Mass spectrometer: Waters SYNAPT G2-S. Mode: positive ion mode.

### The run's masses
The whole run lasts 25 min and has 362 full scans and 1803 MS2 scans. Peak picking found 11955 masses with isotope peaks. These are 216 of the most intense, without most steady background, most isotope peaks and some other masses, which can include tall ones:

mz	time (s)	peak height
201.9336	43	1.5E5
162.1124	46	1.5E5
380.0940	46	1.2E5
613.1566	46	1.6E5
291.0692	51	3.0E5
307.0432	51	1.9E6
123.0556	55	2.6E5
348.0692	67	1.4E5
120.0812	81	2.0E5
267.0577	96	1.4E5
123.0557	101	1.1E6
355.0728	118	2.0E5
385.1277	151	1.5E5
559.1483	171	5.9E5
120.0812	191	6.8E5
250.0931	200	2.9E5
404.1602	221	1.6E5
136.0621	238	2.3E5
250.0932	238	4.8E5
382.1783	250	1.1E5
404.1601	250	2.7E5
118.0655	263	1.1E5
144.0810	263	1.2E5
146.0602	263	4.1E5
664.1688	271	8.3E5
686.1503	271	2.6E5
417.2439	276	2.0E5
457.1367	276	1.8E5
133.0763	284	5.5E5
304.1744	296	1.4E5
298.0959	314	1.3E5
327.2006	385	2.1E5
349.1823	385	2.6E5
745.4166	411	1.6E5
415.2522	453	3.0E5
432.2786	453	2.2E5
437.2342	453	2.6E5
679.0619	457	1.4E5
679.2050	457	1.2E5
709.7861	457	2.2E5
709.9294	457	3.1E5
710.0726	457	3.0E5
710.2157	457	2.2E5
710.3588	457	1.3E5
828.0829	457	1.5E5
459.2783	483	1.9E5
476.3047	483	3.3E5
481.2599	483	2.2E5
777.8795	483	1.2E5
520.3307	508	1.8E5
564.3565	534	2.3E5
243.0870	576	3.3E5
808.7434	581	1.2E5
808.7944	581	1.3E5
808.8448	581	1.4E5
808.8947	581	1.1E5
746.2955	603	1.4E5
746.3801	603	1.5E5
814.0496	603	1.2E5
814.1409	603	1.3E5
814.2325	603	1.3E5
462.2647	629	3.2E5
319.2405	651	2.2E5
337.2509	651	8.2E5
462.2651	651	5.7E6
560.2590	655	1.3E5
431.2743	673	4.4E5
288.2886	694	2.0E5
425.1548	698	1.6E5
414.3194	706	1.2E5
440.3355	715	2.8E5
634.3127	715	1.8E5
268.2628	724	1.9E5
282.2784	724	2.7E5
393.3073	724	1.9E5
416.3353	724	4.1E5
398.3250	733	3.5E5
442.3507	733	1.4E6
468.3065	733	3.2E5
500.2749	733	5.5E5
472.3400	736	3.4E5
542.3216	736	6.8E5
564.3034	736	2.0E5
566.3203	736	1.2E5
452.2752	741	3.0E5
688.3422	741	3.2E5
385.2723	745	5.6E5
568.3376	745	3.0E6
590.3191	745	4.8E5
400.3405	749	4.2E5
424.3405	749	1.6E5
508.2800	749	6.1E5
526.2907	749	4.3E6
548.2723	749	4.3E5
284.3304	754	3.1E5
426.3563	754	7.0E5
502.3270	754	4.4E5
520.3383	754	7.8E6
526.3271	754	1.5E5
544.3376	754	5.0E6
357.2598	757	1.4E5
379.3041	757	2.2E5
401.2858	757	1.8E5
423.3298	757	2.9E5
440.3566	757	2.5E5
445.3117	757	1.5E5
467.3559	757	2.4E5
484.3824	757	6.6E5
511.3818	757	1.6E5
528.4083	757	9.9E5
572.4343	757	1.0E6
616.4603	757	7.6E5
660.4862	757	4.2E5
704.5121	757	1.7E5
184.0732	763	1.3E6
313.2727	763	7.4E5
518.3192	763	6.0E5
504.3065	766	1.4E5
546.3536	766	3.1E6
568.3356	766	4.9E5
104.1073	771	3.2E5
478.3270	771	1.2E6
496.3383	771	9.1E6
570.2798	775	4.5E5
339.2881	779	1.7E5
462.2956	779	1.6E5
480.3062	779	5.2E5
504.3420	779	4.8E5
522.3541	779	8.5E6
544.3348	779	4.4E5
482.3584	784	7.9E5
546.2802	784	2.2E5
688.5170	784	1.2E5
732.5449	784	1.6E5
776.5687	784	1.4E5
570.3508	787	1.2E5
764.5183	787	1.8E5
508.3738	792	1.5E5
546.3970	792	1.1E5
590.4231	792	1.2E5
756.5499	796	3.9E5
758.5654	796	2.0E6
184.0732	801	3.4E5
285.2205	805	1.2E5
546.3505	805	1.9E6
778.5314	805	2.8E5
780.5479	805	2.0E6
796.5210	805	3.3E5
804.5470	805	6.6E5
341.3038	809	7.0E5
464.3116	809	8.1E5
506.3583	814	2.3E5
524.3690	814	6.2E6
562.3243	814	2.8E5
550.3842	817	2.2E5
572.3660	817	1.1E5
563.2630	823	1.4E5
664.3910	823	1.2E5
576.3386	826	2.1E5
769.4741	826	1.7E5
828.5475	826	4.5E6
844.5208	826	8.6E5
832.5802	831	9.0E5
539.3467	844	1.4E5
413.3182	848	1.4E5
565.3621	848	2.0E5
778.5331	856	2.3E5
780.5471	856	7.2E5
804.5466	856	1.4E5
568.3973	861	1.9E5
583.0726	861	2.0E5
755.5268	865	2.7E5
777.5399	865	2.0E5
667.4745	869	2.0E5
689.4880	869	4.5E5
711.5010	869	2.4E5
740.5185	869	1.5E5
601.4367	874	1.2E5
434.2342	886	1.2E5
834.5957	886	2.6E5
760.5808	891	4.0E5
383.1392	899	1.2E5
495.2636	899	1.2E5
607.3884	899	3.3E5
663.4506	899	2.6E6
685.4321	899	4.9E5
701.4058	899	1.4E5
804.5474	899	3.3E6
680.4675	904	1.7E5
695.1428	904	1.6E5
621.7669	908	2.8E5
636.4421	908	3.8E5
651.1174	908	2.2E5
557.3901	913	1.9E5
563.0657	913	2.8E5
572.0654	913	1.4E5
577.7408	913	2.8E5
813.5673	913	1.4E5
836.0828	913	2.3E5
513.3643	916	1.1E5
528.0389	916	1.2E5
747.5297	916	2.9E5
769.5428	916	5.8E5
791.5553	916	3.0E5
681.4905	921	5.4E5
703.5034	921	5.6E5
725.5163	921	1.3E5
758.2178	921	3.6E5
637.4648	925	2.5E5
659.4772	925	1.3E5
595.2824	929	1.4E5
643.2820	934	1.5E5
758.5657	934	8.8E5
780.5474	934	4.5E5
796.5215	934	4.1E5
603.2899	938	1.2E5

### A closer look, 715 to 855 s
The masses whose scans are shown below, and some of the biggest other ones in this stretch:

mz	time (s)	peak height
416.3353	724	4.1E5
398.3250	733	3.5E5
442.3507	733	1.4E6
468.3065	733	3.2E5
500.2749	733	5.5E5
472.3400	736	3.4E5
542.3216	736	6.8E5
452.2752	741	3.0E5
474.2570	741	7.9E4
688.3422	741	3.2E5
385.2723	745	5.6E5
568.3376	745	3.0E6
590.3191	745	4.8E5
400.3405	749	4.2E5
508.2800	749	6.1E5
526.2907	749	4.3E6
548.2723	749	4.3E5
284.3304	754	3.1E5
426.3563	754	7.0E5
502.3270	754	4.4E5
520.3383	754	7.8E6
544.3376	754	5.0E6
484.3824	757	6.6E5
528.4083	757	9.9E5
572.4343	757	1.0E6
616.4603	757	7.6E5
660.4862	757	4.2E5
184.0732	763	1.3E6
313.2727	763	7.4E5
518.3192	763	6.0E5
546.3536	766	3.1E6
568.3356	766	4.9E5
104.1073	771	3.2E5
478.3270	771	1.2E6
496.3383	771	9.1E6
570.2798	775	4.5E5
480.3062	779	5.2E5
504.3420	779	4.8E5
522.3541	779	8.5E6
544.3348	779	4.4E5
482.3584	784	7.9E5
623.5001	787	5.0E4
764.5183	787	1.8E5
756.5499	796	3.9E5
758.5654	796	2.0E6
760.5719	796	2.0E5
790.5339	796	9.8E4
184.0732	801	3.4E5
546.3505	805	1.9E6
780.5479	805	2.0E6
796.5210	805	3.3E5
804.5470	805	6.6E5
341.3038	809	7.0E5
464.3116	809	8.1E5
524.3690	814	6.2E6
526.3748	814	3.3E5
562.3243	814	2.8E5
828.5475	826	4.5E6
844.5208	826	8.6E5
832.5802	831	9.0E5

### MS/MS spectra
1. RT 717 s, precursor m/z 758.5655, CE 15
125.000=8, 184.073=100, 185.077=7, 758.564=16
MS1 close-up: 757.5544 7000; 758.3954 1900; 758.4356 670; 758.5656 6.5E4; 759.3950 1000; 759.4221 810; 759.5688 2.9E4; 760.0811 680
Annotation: Lipid PC 34:2 (C42H80NO8P, [M+H]+); chains and positions are not fixed.

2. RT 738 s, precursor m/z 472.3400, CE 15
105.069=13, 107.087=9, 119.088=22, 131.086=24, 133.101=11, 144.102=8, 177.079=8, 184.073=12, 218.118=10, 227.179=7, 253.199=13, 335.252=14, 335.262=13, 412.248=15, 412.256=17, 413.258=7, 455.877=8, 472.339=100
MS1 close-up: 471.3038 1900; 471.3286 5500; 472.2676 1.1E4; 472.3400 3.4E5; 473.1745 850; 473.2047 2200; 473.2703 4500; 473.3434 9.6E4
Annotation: Small ions: 133.101 C10H13+, 131.086 C10H11+, 107.087 C8H11+. Formula: undetermined. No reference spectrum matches.

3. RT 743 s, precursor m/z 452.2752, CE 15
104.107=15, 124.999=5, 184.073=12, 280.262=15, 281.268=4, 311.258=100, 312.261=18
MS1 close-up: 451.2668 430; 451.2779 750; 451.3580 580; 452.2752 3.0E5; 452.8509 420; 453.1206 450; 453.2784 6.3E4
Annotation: Peaks explained: 311.258 C19H35O3+, 280.262 C18H34NO+. Composition C21H43NO7P+; not identified further. Likely class: Glycerophospholipids.

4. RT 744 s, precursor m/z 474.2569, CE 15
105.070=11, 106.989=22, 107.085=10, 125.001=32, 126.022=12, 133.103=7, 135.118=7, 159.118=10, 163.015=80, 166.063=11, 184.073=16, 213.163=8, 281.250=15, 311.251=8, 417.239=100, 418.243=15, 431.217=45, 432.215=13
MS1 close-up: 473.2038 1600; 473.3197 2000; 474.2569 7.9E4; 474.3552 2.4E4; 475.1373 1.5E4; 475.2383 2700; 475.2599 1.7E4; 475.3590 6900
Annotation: Precursor loses C3H6 to 432.215. Likely the lipid LPE 16:1 (C21H42NO7P, [M+Na]+). This ion alone may not settle the call.

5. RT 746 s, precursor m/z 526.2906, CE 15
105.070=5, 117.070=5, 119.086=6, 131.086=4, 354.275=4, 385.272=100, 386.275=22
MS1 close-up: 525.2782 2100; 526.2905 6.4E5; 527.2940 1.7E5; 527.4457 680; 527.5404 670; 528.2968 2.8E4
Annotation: [M+H]+ of LPE 22:6, C27H44NO7P (rule-based lipid annotation). Double-bond position and branching are not determined.

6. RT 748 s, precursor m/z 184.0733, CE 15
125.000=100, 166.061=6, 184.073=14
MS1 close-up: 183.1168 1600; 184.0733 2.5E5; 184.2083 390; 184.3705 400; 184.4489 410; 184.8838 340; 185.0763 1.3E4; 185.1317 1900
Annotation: Composition C5H15NO4P+; not identified further.

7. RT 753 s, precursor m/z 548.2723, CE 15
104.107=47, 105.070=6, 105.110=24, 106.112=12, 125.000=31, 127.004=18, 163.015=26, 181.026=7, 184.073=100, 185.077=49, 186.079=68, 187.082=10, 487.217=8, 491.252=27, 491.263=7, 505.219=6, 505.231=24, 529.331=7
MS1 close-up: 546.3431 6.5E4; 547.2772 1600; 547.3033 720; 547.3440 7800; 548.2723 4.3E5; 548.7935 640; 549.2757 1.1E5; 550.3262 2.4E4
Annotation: Comes out with scan 5, and the two masses fit one molecule, C27H44NO7P, as [M+H]+ there and [M+Na]+ here. So this ion is probably C27H44NNaO7P+.

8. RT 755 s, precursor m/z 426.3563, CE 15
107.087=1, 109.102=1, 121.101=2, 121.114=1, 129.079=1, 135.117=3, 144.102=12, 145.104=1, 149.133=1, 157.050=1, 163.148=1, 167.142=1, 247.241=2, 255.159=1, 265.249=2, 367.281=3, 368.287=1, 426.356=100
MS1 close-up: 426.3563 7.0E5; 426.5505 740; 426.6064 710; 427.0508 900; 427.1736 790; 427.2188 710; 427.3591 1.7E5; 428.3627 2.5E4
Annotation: Composition C25H48NO4+; not identified further. Likely class: Fatty Acyls.

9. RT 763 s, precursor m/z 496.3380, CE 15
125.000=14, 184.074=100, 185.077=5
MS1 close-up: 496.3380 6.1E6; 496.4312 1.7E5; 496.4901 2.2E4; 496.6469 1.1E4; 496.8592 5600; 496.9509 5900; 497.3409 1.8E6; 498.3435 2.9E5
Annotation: Composition C24H51NO7P+; not identified further. Likely class: Glycerophospholipids.

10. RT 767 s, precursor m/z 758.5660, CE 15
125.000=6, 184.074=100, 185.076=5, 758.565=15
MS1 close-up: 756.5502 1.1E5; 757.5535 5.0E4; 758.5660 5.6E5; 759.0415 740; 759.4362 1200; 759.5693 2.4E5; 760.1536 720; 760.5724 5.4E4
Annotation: Lipid PC 34:2 (C42H80NO8P, [M+H]+); chains and positions are not fixed.

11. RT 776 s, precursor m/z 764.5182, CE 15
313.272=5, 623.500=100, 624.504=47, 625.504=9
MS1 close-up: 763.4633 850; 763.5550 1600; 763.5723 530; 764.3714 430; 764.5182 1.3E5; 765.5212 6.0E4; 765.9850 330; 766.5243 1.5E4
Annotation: PE 38:6, C43H74NO8P, [M+H]+; phosphatidylethanolamine by its class-specific fragments.

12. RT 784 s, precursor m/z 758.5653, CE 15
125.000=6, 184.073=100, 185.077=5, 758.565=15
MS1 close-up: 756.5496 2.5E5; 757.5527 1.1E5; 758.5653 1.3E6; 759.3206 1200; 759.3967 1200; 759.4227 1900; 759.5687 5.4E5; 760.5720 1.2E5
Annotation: Fragment formulas: 184.073 C5H15NO4P+, 125.000 C2H6O4P+. Lipid PC 34:2 (C42H80NO8P, [M+H]+); chains and positions are not fixed.

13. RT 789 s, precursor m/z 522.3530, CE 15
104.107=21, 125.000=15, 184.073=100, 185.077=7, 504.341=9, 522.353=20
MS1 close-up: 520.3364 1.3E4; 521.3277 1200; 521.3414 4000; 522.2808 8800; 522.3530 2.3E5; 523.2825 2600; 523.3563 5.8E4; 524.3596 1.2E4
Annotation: Level 3: LPC 18:1 | C26H52NO7P | [M+H]+. Double-bond position and branching are not determined.

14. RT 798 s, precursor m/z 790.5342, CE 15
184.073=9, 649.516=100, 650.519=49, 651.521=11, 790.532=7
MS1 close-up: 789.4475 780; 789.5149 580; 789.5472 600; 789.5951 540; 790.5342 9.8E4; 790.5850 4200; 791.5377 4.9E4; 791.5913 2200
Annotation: Precursor loses C2H8NO4P to 649.516. Composition C45H77NO8P+; not identified further.

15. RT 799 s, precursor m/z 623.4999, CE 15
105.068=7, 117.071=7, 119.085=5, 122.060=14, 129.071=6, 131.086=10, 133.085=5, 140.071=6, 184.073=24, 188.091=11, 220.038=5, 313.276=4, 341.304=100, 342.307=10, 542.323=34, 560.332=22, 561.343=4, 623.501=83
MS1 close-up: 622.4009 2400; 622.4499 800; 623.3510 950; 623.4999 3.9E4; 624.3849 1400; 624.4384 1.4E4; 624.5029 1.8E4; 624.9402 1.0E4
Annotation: Small ions: 131.086 C10H11+, 129.071 C10H9+, 117.071 C9H9+. Formula: undetermined. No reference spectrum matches.

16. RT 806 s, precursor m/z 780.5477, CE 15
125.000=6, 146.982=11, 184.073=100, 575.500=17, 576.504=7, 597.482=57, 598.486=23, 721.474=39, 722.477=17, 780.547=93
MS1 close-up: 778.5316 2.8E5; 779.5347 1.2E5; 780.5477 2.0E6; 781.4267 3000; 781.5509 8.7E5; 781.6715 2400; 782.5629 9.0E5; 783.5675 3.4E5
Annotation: Tentative composition C42H80NNaO8P+. Likely class: Glycerophospholipids.

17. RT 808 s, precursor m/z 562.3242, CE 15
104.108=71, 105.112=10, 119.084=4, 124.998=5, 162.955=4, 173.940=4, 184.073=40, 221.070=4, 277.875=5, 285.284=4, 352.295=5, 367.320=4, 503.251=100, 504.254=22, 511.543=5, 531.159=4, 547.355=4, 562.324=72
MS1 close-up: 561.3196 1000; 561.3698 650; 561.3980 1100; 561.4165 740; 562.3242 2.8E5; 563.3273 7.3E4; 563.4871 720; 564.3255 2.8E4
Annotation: Precursor loses C3H9N to 503.251. A weak lead: LPC 18:0, C26H54NO7P, [M+K]+.

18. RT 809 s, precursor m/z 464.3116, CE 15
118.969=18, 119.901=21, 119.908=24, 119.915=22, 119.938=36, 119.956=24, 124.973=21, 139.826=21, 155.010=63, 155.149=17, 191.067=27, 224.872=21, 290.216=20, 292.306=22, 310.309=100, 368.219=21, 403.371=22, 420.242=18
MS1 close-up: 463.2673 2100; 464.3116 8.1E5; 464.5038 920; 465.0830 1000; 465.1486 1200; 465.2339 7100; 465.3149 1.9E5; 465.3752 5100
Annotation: Tentative composition C23H47NO6P+. Some main peaks are unassigned, so the spectrum may be mixed.

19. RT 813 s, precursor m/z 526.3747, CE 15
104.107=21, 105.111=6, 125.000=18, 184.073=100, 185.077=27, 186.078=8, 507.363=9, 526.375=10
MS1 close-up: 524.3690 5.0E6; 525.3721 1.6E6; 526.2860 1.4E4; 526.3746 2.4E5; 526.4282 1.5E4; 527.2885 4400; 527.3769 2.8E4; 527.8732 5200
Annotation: Tentative composition C26H55NO7P+. The selected precursor is its M+2 isotope peak.

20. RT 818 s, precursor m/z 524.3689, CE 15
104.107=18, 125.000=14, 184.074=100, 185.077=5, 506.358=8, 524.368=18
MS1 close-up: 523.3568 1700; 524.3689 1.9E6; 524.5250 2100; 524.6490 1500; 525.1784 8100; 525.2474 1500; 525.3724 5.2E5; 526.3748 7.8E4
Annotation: Appears at about the same time as scan 17, and together they fit one molecule, C26H54NO7P, as [M+K]+ there and [M+H]+ here. Fragment formulas: 506.358 C26H53NO6P+, 184.074 C5H15NO4P+, 125.000 C2H6O4P+, 104.107 C5H14NO+. [M+H]+ of LPC 18:0, C26H54NO7P (rule-based lipid annotation). The spectrum gives chain length, not branching or attachment site.

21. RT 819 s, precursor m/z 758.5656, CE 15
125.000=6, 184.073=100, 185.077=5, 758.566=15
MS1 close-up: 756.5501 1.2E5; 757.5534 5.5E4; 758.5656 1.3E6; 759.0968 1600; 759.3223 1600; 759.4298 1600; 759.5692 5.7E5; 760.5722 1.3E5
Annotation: Fragment formulas: 184.073 C5H15NO4P+, 125.000 C2H6O4P+. Lipid PC 34:2 (C42H80NO8P, [M+H]+); chains and positions are not fixed.

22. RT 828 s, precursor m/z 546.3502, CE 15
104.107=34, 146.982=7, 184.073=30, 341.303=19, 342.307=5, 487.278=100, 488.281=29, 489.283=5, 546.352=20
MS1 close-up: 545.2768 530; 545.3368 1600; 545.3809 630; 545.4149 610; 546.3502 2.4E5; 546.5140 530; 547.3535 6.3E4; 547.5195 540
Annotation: Fragment formulas: 487.278 C23H45NaO7P+, 341.303 C21H41O3+, 104.107 C5H14NO+. [M+Na]+ of C26H54NO7P. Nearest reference: LPC 18:0; the fit is partial. Branching and the place of the chain on the backbone are not determined.

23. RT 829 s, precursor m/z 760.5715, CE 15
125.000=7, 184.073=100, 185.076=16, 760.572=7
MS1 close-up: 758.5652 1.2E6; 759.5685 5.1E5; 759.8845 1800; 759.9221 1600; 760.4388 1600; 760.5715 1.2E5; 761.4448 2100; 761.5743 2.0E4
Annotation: A weak lead: PC 34:2, C42H80NO8P, [M+H]+. The selected precursor is its M+2 isotope peak.

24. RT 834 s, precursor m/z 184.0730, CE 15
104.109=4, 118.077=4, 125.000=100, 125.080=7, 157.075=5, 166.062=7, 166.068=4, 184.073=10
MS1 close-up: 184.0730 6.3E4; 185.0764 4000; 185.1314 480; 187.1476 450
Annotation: This mass peaks at the same time as that of scan 1, which has this ion among its fragments, so it may be a piece formed before the scan. From this scan alone: Composition C5H15NO4P+; not identified further. Possibly formed in the source.

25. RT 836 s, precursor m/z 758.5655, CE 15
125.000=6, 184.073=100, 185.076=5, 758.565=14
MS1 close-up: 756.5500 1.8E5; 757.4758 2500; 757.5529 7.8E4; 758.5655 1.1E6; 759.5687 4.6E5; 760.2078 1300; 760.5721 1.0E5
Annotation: Peaks explained: 184.073 C5H15NO4P+, 125.000 C2H6O4P+. Lipid PC 34:2 (C42H80NO8P, [M+H]+); chains and positions are not fixed.

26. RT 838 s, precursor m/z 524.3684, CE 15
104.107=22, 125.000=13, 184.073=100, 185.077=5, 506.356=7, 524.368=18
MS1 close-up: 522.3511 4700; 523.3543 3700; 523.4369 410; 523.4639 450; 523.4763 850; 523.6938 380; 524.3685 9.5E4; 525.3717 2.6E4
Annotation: This mass peaks at the same time as that of scan 17, and the two masses fit one molecule, C26H54NO7P, as [M+K]+ there and [M+H]+ here. lysophosphatidylcholine; LPC 18:0; C26H54NO7P; [M+H]+. The spectrum gives chain length, not branching or attachment site.

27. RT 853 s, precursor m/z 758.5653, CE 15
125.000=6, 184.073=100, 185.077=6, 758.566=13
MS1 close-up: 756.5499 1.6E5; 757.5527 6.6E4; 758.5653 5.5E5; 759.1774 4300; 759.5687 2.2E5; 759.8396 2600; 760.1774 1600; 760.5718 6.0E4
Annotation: Lipid PC 34:2 (C42H80NO8P, [M+H]+); chains and positions are not fixed.

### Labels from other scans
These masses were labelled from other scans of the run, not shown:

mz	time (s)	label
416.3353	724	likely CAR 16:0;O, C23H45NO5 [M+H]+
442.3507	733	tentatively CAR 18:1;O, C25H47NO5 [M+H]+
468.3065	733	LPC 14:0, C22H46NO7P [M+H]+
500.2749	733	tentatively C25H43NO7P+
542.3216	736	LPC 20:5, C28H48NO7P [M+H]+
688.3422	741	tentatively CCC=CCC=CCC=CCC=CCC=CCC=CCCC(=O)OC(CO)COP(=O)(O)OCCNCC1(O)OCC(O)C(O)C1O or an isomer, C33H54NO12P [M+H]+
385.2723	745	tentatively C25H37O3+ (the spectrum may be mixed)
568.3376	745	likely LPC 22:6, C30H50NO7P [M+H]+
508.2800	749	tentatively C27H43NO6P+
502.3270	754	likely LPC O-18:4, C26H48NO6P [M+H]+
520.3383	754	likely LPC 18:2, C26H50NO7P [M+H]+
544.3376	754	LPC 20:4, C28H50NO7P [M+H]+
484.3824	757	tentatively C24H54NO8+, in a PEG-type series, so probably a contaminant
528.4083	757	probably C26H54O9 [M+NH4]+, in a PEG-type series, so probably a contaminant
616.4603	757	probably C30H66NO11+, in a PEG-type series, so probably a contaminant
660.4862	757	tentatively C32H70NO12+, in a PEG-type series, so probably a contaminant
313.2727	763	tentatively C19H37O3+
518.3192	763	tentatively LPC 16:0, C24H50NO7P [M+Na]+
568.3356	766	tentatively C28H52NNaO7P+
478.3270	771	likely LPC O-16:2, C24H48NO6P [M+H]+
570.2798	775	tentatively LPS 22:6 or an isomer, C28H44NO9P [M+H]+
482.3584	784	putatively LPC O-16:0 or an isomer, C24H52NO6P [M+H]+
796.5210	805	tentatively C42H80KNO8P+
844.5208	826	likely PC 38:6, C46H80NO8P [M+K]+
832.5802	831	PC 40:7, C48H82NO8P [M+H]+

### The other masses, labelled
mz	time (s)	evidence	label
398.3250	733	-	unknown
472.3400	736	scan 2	unknown
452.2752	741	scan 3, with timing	probably [M+H]+ of the molecule that gives 474.2570 (likely LPE 16:1)
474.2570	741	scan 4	likely LPE 16:1, C21H42NO7P [M+Na]+
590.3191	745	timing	probably [M+Na]+ of the molecule that gives 568.3376 (likely LPC 22:6)
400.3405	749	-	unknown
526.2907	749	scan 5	LPE 22:6, C27H44NO7P [M+H]+
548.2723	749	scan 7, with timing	probably [M+Na]+ of the molecule that gives 526.2907 (LPE 22:6)
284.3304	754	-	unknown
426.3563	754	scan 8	C25H48NO4+
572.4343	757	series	probably an ethoxylated polymer, in a series with steps of C2H4O
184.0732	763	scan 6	C5H15NO4P+
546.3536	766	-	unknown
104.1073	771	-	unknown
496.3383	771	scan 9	C24H51NO7P+
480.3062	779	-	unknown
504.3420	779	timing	probably [M+H-H2O]+ of the molecule that gives 522.3541 (LPC 18:1)
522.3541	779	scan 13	LPC 18:1, C26H52NO7P [M+H]+
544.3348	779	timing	probably [M+Na]+ of the molecule that gives 522.3541 (LPC 18:1)
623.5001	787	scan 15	unknown
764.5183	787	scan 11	PE 38:6, C43H74NO8P [M+H]+
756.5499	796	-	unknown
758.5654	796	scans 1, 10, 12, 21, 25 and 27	PC 34:2, C42H80NO8P [M+H]+
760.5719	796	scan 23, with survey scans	probably an isotope peak of 758.5654
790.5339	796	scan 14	probably C45H77NO8P+
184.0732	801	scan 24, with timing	C5H15NO4P+, probably an in-source fragment of the molecule that gives 758.5654 (PC 34:2)
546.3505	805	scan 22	tentatively LPC 18:0 or an isomer, C26H54NO7P [M+Na]+
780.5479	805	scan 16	tentatively C42H80NNaO8P+
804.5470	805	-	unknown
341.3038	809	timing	probably an in-source fragment of the molecule that gives 546.3505 (tentatively LPC 18:0 or an isomer)
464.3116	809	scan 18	tentatively C23H47NO6P+ (the spectrum may be mixed)
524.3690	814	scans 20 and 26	LPC 18:0, C26H54NO7P [M+H]+, though it lies in a PEG-type series
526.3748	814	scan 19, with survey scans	probably an isotope peak of 524.3690
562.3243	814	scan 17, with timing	probably [M+K]+ of the molecule that gives 524.3690 (LPC 18:0), though it lies in a PEG-type series
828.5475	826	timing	probably [M+Na]+ of the molecule that gives 844.5208 (likely PC 38:6)

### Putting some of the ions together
- At 741 s, 2 masses probably come from one molecule, likely LPE 16:1 (C21H42NO7P): 474.2570 [M+Na]+ and 452.2752 [M+H]+.
- At 745 s, 2 masses probably come from one molecule, likely LPC 22:6 (C30H50NO7P): 568.3376 [M+H]+ and 590.3191 [M+Na]+.
- At 749 s, 2 masses probably come from one molecule, LPE 22:6 (C27H44NO7P): 526.2907 [M+H]+ and 548.2723 [M+Na]+.
- At 779 s, 3 masses probably come from one molecule, LPC 18:1 (C26H52NO7P): 522.3541 [M+H]+, 544.3348 [M+Na]+ and 504.3420 [M+H-H2O]+.
- At 796 s, 2 masses probably come from one molecule, PC 34:2 (C42H80NO8P): 758.5654 [M+H]+ and 184.0732 fragment.
- At 805 s, 2 masses probably come from one molecule, tentatively LPC 18:0 or an isomer (C26H54NO7P): 546.3505 [M+Na]+ and 341.3038 fragment.
- At 814 s, 2 masses probably come from one molecule, LPC 18:0 (C26H54NO7P), though it lies in a PEG-type series: 524.3690 [M+H]+ and 562.3243 [M+K]+.
- At 826 s, 2 masses probably come from one molecule, likely PC 38:6 (C46H80NO8P): 844.5208 [M+K]+ and 828.5475 [M+Na]+.